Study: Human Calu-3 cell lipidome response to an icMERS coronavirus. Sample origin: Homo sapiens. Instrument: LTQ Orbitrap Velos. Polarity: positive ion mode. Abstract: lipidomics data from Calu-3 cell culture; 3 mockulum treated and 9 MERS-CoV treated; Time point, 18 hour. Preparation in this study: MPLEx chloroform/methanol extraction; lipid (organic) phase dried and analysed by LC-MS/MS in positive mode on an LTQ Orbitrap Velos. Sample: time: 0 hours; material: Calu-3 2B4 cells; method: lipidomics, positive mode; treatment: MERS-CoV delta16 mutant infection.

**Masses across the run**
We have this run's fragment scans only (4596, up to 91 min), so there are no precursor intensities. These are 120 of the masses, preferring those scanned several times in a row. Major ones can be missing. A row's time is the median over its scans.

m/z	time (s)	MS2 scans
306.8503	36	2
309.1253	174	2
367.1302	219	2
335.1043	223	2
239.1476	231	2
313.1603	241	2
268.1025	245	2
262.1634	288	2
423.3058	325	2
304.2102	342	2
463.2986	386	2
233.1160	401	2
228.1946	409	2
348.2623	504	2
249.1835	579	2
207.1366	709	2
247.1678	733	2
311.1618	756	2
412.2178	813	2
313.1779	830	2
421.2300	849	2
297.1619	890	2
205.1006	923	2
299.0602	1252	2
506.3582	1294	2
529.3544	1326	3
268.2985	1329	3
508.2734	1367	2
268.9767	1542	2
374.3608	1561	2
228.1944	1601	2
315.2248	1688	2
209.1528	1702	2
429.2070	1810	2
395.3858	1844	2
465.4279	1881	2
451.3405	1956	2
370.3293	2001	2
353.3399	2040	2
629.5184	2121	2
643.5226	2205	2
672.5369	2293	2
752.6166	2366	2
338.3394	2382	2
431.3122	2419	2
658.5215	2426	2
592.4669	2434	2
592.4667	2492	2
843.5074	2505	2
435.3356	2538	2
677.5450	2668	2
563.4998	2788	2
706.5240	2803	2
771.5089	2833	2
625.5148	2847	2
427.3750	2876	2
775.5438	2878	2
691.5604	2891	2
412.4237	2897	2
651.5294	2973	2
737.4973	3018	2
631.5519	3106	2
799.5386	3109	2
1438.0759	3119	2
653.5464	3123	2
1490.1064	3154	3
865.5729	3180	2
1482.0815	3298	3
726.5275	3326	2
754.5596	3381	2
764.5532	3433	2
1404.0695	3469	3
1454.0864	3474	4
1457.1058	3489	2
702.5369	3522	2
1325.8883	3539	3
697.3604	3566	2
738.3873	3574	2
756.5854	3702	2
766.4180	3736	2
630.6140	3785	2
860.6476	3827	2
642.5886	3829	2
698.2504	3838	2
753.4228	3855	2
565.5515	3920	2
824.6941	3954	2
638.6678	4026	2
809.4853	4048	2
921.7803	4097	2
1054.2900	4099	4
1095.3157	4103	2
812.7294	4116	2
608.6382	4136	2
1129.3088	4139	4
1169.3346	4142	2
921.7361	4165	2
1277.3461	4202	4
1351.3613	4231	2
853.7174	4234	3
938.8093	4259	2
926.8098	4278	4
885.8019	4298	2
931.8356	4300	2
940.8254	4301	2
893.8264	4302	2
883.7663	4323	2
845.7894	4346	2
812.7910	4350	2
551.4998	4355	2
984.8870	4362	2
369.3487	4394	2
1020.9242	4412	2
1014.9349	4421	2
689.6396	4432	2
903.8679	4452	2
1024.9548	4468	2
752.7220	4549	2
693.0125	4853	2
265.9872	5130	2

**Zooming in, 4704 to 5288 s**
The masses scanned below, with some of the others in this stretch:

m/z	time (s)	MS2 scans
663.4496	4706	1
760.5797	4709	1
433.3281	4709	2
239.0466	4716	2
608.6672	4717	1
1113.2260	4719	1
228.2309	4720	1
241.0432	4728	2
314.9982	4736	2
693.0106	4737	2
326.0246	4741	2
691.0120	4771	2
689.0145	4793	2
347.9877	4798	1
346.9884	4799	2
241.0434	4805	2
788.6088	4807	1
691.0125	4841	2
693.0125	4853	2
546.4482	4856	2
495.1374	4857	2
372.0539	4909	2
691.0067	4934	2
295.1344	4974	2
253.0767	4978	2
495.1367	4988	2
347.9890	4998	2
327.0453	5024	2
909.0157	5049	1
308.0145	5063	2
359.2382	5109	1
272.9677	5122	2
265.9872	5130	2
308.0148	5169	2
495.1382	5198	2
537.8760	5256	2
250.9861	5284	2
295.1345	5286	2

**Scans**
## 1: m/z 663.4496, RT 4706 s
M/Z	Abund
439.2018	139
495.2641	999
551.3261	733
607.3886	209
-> Tentatively Tris(2,4-di-tert-butylphenyl)phosphate, CC(C)(C)c1ccc(OP(=O)(Oc2ccc(C(C)(C)C)cc2C(C)(C)C)Oc2ccc(C(C)(C)C)cc2C(C)(C)C)c(C(C)(C)C)c1 (C42H63O4P, [M+H]+). Estimated probability 0.54.
Ranked candidates for C42H63O4P [M+H]+:
Tris(2,4-di-tert-butylphenyl)phosphate, CC(C)(C)c1ccc(OP(=O)(Oc2ccc(C(C)(C)C)cc2C(C)(C)C)Oc2ccc(C(C)(C)C)cc2C(C)(C)C)c(C(C)(C)C)c1 (54%)
tris(3,5-ditert-butylphenyl) phosphate, CC(C)(C)c1cc(OP(=O)(Oc2cc(C(C)(C)C)cc(C(C)(C)C)c2)Oc2cc(C(C)(C)C)cc(C(C)(C)C)c2)cc(C(C)(C)C)c1 (4%)
something else (42%)
Peaks:
m/z 439.2018 C26H32O4P+
m/z 495.2641 C30H40O4P+ (loss of C12H24)
m/z 551.3261 C34H48O4P+ (loss of C8H16)
m/z 607.3886 C38H56O4P+ (loss of C4H8)

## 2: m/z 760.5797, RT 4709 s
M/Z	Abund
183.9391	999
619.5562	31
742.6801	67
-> Composition C42H83NO8P+; not identified further. A better scan would help confirm this. Estimated probability 0.95.

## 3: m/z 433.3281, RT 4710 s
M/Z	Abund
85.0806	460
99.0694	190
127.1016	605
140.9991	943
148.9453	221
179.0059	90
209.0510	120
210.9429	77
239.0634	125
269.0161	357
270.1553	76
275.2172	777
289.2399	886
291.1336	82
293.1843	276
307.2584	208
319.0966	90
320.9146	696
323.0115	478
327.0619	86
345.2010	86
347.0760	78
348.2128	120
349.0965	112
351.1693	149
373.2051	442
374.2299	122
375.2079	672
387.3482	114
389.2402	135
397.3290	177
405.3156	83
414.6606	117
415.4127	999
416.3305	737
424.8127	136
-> Best ion formula, uncertain: C27H45O4+. Much of the strong signal is not assigned to this ion.

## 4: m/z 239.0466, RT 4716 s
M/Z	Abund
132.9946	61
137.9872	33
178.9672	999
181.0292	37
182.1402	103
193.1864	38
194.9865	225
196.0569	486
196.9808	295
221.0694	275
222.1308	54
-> Reads as inorganic or metal-containing ion. A better scan would help confirm this. Estimated probability 0.78.

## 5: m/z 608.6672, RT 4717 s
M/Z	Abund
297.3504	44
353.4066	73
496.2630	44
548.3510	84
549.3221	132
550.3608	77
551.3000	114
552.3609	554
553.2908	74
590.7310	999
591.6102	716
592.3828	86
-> Best ion formula, uncertain: C41H86NO+. A better scan would help confirm this.

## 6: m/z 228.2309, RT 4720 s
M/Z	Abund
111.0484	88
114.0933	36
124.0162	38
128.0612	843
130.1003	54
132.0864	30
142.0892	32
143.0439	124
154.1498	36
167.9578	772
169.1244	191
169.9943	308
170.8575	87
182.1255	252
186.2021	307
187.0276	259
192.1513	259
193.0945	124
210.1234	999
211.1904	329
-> Best ion formula, uncertain: C14H30NO+. Much of the strong signal is not assigned to this ion.

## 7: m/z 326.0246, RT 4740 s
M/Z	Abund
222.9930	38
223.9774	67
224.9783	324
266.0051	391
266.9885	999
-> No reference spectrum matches. Ranked ion formulas (unconfirmed): C14H7F3NO5+ 0.30. Precursor loses C2H4O2 to 266.0051.

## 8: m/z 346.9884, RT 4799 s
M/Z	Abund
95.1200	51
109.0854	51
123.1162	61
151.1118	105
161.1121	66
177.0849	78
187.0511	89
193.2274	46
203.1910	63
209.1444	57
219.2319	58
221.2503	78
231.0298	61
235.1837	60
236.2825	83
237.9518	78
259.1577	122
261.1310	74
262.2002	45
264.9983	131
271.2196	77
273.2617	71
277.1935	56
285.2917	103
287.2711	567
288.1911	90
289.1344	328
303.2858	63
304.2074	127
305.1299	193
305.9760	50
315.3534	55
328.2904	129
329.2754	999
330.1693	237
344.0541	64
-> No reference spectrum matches. No confident formula. Low-mass fragments fit 123.1162 C9H15+.

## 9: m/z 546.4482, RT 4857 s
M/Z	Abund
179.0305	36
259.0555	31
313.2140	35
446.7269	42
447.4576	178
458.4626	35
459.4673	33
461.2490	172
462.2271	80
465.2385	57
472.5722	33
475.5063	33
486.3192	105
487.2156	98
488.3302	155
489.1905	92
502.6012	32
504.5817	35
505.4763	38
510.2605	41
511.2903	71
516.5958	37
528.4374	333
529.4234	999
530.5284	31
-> Composition C34H60NO4+; not identified further. Estimated probability 0.97.
Peaks:
m/z 528.4374 C34H58NO3+ (loss of H2O)
m/z 529.4234 C34H57O4+ (loss of NH3)

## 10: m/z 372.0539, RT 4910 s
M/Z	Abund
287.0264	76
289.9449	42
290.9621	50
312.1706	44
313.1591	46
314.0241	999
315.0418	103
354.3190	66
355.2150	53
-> Reads as inorganic or metal-containing ion. A better scan would help confirm this. Estimated probability 0.78.

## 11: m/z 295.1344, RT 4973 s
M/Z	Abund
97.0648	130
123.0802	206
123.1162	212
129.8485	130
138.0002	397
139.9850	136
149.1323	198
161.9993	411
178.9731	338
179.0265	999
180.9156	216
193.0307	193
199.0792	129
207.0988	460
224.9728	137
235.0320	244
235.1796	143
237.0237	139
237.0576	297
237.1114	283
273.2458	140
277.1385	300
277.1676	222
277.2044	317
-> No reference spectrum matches. No confident formula. Low-mass fragments fit 149.1323 C11H17+, 123.1162 C9H15+, 123.0802 C8H11O+, 97.0648 C6H9O+.

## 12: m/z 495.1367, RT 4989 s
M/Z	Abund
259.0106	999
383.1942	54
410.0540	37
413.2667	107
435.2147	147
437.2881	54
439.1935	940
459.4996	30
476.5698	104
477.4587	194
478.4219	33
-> Best ion formula, uncertain: C23H25ClN4NaO5+. This ion alone may not settle the call.

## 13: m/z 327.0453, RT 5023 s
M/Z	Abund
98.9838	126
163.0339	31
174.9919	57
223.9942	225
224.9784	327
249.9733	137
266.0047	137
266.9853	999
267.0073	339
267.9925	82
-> Best ion formula, uncertain: C13H15N2O4S2+. A better scan would help confirm this.

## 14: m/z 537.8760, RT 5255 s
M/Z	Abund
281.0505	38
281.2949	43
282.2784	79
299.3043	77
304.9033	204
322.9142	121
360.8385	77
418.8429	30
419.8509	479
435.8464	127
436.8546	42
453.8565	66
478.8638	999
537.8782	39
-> Reads as inorganic or metal-containing ion. Estimated probability 0.80.

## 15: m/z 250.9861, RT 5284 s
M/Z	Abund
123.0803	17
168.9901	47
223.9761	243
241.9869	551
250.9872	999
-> Reads as inorganic or metal-containing ion. Estimated probability 0.80.

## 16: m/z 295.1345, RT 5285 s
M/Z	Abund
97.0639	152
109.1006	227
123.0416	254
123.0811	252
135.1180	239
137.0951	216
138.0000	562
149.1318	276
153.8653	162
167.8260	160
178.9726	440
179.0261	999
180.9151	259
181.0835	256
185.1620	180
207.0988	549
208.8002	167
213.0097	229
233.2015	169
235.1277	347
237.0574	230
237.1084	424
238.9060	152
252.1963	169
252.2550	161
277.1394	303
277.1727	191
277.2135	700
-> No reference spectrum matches. No confident formula. Low-mass fragments fit 149.1318 C11H17+, 109.1006 C8H13+.

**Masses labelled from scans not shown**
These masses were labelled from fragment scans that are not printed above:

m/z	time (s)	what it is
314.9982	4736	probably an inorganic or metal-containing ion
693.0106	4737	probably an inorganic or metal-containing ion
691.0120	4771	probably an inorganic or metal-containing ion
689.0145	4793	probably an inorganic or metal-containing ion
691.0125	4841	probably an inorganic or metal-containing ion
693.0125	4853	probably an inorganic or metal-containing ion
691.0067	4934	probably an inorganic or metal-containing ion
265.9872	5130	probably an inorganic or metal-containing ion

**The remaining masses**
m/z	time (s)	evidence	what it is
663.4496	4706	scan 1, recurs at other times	tentatively Tris(2,4-di-tert-butylphenyl)phosphate, C42H63O4P [M+H]+, usually a lab contaminant (perhaps background, or a peak's tail)
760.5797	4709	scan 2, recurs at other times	probably C42H83NO8P+ (perhaps background, or a peak's tail)
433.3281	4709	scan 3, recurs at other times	tentatively C27H45O4+ (the spectrum may be mixed) (perhaps background, or a peak's tail)
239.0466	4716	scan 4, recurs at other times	probably an inorganic or metal-containing ion (perhaps background, or a peak's tail)
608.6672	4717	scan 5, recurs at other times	tentatively C41H86NO+ (perhaps background, or a peak's tail)
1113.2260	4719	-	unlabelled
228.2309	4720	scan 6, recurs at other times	tentatively C14H30NO+ (the spectrum may be mixed) (perhaps background, or a peak's tail)
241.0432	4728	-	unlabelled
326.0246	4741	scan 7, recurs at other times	unlabelled (perhaps background, or a peak's tail)
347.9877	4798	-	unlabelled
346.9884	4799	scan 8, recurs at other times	unlabelled (perhaps background, or a peak's tail)
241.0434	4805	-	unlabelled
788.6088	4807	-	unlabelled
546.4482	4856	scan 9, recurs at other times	C34H60NO4+ (perhaps background, or a peak's tail)
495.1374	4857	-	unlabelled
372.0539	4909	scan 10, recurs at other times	probably an inorganic or metal-containing ion (perhaps background, or a peak's tail)
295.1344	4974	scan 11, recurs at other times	unlabelled (perhaps background, or a peak's tail)
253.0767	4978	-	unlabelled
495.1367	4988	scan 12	tentatively C23H25ClN4NaO5+
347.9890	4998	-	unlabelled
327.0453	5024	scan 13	tentatively C13H15N2O4S2+
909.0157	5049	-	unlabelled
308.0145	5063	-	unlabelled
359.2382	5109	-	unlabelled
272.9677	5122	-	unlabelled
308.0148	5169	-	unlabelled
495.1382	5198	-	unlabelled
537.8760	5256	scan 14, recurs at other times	probably an inorganic or metal-containing ion (perhaps background, or a peak's tail)
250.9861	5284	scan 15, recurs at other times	probably an inorganic or metal-containing ion (perhaps background, or a peak's tail)
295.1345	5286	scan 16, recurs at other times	unlabelled (perhaps background, or a peak's tail)